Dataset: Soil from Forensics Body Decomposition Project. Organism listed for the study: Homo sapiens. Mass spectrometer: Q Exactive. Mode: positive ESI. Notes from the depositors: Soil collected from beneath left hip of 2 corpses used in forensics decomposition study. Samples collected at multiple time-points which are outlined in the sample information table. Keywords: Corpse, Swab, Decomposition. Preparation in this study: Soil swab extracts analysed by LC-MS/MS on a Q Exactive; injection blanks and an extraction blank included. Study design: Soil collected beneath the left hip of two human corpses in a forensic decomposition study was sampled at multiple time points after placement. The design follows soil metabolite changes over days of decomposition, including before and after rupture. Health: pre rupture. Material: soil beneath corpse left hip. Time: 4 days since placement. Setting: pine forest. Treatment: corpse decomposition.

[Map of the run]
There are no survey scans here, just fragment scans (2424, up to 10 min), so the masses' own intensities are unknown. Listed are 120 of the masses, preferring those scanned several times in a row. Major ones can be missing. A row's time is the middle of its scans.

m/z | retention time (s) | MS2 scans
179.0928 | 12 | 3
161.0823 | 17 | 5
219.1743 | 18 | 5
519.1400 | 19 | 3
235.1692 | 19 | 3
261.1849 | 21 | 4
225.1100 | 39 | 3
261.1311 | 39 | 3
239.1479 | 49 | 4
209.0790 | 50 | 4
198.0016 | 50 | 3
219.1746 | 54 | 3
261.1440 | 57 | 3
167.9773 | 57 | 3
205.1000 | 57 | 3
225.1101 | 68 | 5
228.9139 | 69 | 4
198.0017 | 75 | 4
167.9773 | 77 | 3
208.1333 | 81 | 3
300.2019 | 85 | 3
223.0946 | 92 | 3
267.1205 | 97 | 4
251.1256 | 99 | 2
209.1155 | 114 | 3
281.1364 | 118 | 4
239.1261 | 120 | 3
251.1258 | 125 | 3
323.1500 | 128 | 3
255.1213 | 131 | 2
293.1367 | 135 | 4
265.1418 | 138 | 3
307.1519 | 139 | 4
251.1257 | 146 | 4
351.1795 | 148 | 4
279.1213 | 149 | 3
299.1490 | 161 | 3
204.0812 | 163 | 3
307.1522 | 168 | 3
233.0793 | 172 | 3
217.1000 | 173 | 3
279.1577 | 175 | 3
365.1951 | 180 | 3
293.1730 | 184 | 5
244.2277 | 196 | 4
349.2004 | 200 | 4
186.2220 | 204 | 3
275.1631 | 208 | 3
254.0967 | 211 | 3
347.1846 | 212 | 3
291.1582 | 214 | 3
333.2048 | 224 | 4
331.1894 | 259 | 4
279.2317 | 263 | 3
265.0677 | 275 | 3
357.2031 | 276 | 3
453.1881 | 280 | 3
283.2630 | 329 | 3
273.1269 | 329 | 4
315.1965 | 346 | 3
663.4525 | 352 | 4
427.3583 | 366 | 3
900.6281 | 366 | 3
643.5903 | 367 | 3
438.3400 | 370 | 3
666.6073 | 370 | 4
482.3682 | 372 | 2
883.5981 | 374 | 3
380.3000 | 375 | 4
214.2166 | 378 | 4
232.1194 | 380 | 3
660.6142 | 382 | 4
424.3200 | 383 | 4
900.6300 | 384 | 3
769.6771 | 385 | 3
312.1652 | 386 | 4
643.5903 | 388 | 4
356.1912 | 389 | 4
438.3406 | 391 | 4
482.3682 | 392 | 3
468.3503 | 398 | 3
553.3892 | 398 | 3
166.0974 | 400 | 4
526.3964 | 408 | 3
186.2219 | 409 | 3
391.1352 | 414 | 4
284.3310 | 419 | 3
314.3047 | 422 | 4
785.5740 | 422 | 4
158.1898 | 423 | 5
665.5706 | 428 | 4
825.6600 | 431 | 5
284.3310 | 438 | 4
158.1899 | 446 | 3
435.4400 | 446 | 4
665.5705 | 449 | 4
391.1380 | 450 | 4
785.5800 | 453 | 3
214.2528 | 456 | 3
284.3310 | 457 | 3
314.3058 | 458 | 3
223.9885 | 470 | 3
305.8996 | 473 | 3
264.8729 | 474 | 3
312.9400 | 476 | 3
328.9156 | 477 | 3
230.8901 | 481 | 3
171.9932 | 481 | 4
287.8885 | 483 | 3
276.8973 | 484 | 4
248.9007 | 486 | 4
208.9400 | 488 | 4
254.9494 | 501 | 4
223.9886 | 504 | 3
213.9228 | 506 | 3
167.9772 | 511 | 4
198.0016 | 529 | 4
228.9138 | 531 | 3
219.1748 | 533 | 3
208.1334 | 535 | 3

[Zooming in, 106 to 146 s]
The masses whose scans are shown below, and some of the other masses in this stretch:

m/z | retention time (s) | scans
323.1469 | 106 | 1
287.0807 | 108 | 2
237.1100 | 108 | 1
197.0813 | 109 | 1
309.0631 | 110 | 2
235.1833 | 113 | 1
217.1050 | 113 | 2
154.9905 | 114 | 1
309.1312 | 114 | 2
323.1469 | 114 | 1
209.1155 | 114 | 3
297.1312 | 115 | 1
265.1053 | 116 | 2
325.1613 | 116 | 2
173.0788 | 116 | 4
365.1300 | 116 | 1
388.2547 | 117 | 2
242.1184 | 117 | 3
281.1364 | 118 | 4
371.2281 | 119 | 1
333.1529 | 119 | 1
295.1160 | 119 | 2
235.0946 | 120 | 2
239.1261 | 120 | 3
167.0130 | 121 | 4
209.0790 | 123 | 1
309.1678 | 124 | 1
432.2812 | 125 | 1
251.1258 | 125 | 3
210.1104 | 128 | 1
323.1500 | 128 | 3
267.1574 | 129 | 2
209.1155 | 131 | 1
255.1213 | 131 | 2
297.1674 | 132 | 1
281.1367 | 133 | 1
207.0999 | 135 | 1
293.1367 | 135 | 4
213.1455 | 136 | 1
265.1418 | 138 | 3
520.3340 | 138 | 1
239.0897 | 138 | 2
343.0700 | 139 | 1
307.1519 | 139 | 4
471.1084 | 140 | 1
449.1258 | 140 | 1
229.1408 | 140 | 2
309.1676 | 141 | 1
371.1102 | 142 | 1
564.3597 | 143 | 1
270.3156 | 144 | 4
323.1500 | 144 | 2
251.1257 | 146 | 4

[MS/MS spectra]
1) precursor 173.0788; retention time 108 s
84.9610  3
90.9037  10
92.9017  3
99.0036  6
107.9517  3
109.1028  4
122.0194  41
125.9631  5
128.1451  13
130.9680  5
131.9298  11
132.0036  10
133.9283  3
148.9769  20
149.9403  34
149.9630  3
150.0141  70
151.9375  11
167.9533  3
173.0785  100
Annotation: Ion formula probably C6H14NaO4+. The call may need more than this one scan. Some main peaks are unassigned, so the spectrum may be mixed.

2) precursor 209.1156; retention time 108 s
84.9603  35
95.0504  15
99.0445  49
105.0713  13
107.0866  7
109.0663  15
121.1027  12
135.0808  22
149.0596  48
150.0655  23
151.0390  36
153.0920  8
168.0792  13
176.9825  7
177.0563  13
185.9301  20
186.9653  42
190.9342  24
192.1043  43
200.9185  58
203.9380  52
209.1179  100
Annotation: No formula scored well. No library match.

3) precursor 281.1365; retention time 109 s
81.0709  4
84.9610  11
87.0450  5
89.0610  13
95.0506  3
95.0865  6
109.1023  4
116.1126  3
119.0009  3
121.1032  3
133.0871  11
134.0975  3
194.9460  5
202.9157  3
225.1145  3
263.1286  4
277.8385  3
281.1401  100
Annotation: By mass alone: 134.0975 C9H12N+, 133.0871 C6H13O3+, 109.1023 C8H13+, 95.0865 C7H11+, 89.0610 C4H9O2+, 87.0450 C4H7O2+, 81.0709 C6H9+. No formula scored well. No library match.

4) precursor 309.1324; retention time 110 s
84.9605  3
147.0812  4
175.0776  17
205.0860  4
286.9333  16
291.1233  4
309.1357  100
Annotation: Ion formula probably C16H21O6+. The call may need more than this one scan.

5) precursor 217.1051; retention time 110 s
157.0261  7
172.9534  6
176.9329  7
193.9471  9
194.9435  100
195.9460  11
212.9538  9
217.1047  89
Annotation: Reads as inorganic or metal-containing ion.

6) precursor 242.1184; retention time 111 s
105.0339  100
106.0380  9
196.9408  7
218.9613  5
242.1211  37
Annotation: Candidate ion formulas, none certain: C15H16NO2+ 0.88. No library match.

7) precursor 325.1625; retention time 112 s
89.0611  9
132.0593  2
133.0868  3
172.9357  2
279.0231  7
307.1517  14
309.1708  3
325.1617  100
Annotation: Ion formula probably C15H26NaO6+.
Peaks:
  m/z 89.0611 C4H9O2+
  m/z 133.0868 C6H13O3+ (C9H13NaO3 lost)
  m/z 307.1517 C15H24NaO5+ (H2O lost)
  m/z 325.1617 precursor

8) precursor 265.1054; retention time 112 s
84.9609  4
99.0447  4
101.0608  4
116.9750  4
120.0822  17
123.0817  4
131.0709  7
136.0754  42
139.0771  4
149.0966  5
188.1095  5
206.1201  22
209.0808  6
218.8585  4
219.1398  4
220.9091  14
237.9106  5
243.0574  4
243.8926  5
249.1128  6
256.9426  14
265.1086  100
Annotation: By mass alone: 123.0817 C8H11O+, 120.0822 C8H10N+, 101.0608 C5H9O2+. No formula scored well. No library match.

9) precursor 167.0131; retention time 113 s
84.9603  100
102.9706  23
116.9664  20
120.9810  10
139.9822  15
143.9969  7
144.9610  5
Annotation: Reads as inorganic or metal-containing ion.

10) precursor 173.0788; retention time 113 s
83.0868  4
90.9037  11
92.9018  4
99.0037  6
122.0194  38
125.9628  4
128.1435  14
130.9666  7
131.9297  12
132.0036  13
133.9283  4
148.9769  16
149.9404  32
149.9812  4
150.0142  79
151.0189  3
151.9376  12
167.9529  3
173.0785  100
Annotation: Ion formula probably C6H14NaO4+. The call may need more than this one scan. Some main peaks are unassigned, so the spectrum may be mixed.

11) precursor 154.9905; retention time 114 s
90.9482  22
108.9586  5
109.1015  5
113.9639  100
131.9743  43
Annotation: Likely iron adduct ion: FeC4H7N2O+.

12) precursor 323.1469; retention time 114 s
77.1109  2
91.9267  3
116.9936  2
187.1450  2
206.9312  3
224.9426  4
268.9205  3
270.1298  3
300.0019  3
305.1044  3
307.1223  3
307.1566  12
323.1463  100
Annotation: Ion formula probably C15H24NaO6+. Another ion of the same compound would help confirm this.

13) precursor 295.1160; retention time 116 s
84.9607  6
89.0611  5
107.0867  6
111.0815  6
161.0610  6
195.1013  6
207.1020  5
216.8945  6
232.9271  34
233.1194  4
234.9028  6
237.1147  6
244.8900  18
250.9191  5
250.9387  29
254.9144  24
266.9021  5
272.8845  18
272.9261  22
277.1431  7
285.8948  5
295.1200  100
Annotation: By mass alone: 111.0815 C7H11O+, 107.0867 C8H11+, 89.0611 C4H9O2+. No formula scored well. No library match.

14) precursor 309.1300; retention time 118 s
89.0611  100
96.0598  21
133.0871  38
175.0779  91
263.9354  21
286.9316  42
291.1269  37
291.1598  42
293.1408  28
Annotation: By mass alone: 133.0871 C6H13O3+, 89.0611 C4H9O2+. No formula scored well. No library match.

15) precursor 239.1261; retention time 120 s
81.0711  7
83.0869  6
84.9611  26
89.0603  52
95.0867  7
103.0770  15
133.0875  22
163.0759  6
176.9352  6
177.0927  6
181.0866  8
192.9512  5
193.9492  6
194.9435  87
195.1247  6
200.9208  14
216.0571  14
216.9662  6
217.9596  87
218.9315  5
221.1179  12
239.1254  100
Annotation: By mass alone: 95.0867 C7H11+, 89.0603 C4H9O2+, 83.0869 C6H11+, 81.0711 C6H9+. No formula scored well. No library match.

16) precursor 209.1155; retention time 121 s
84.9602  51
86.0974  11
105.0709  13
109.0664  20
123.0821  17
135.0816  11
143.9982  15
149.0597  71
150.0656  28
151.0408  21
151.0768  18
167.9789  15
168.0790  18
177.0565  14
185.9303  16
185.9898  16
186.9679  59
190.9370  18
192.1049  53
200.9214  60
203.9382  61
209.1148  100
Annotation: By mass alone: 151.0768 C9H11O2+, 135.0816 C9H11O+, 86.0974 C5H12N+. No formula scored well. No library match.

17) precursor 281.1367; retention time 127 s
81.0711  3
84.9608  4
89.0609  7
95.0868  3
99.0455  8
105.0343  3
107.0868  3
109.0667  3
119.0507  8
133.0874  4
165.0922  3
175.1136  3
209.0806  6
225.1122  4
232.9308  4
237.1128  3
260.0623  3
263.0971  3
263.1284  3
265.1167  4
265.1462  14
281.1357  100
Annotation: Ion formula probably C13H22NaO5+. Another ion of the same compound would help confirm this.

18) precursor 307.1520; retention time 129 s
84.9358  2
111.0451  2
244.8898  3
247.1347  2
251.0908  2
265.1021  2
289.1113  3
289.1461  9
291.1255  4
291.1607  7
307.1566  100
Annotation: Mass differences fit C4H8 to 251.0908. By mass alone: 111.0451 C6H7O2+. No formula scored well. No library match.

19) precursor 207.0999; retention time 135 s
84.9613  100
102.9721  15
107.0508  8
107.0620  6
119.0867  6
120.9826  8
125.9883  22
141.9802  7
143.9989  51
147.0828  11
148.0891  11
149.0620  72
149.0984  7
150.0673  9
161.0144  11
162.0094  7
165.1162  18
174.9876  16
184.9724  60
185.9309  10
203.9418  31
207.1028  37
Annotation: Ion formula C10H16NaO3+; adduct and structure open. Another ion of the same compound would help confirm this. Some main peaks are unassigned, so the spectrum may be mixed.

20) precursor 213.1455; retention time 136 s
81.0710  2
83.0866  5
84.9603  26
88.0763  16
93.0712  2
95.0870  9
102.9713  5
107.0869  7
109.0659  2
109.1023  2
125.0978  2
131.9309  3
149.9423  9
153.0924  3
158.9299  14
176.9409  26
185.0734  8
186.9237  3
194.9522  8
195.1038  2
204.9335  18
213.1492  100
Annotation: No formula scored well. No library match.

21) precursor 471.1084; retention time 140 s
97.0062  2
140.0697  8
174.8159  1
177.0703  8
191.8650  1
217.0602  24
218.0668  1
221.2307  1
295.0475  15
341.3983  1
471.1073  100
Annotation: [M+Na]+ of C15H31O9P3; best candidate, uncertain: CCC1(COP(C)(=O)OCC2(CC)COP(C)(=O)OC2)COP(C)(=O)OC1. Likely class: Organic phosphonic acids and derivatives. Another ion of the same compound would help confirm this.
Peaks:
  m/z 177.0703 C14H9+
  m/z 217.0602 C7H15NaO4P+
  m/z 295.0475 C8H18NaO6P2+ (C7H13O3P lost)
  m/z 471.1073 precursor

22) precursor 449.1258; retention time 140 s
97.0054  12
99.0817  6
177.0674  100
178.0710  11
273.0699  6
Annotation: Appears at about the same time as scan 21, and together they fit one molecule, C15H31O9P3, as [M+Na]+ there and [M+H]+ here. [M+H]+ of C15H31O9P3; best candidate, uncertain: CCC1(COP(C)(=O)OCC2(CC)COP(C)(=O)OC2)COP(C)(=O)OC1.
Structure candidates for C15H31O9P3 [M+H]+, most likely first:
  CCC1(COP(C)(=O)OCC2(CC)COP(C)(=O)OC2)COP(C)(=O)OC1: 0.66
  something else: 0.34
Peaks:
  m/z 97.0054 CH6O3P+
  m/z 99.0817 C6H11O+
  m/z 177.0674 C7H14O3P+

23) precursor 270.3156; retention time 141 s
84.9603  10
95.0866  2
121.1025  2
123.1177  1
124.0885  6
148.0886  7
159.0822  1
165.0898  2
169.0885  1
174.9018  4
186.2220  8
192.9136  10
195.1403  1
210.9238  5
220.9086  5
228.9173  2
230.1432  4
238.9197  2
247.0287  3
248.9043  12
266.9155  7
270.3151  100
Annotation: Ion formula probably C18H40N+. This scan alone may not settle the call.

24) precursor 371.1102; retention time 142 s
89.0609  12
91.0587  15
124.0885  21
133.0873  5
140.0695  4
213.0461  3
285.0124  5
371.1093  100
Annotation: Reads as siloxane background ion. This scan alone may not settle the call.

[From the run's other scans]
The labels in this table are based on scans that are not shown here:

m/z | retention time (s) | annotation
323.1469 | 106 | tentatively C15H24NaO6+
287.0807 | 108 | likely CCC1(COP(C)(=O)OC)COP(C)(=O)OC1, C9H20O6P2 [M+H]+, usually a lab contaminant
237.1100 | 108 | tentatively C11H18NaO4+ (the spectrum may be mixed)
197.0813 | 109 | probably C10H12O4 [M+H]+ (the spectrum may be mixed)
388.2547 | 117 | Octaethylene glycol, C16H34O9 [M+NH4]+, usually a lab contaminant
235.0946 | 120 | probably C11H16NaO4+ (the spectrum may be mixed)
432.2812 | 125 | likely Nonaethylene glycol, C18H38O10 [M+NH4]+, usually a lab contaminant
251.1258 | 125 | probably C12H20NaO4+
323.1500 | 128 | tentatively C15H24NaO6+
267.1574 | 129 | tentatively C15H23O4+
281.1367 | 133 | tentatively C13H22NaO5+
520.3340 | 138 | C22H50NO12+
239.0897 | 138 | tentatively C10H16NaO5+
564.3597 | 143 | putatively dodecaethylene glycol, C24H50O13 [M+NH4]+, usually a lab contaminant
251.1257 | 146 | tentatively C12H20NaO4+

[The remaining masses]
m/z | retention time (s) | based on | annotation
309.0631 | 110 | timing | probably [M+Na]+ of the molecule that gives 287.0807 (likely CCC1(COP(C)(=O)OC)COP(C)(=O)OC1), usually a lab contaminant
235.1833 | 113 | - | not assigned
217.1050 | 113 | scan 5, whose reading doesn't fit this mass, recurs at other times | not assigned (perhaps background, or a peak's tail)
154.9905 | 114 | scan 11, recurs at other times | probably an iron adduct ion (perhaps background, or a peak's tail)
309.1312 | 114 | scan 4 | tentatively C16H21O6+
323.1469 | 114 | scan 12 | tentatively C15H24NaO6+
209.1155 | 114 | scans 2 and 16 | not assigned
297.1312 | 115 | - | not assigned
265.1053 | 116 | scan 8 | not assigned
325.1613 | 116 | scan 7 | tentatively C15H26NaO6+
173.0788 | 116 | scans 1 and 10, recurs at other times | tentatively C6H14NaO4+ (the spectrum may be mixed) (perhaps background, or a peak's tail)
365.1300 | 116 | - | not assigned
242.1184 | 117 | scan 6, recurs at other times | not assigned (perhaps background, or a peak's tail)
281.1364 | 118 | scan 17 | tentatively C13H22NaO5+
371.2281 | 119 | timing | probably [M+H]+ of the molecule that gives 388.2547 (Octaethylene glycol), usually a lab contaminant
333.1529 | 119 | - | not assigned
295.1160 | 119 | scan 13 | not assigned
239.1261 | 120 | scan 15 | not assigned
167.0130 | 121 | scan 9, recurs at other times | probably an inorganic or metal-containing ion (perhaps background, or a peak's tail)
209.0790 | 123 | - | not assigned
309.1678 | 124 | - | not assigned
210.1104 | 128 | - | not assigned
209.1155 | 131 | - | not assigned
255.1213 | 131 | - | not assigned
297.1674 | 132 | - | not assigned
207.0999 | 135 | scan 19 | probably C10H16NaO3+ (the spectrum may be mixed)
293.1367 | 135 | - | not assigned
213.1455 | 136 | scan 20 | not assigned
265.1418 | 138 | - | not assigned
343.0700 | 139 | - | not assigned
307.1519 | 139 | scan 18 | not assigned
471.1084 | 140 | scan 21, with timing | probably [M+Na]+ of the molecule that gives 449.1258 (C15H31O9P3), usually a lab contaminant
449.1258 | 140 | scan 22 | tentatively CCC1(COP(C)(=O)OCC2(CC)COP(C)(=O)OC2)COP(C)(=O)OC1, C15H31O9P3 [M+H]+, usually a lab contaminant
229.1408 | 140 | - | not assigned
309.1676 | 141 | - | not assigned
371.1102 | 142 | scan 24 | probably a siloxane background ion
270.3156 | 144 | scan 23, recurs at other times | tentatively C18H40N+ (perhaps background, or a peak's tail)
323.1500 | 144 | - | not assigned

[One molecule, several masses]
- At 108 s, 2 masses probably come from one molecule, likely CCC1(COP(C)(=O)OC)COP(C)(=O)OC1 (C9H20O6P2), usually a lab contaminant: 287.0807 [M+H]+ and 309.0631 [M+Na]+.
- At 117 s, 2 masses probably come from one molecule, Octaethylene glycol (C16H34O9), usually a lab contaminant: 388.2547 [M+NH4]+ and 371.2281 [M+H]+.
- At 140 s, 2 masses probably come from one molecule, tentatively CCC1(COP(C)(=O)OCC2(CC)COP(C)(=O)OC2)COP(C)(=O)OC1 (C15H31O9P3), usually a lab contaminant: 449.1258 [M+H]+ and 471.1084 [M+Na]+.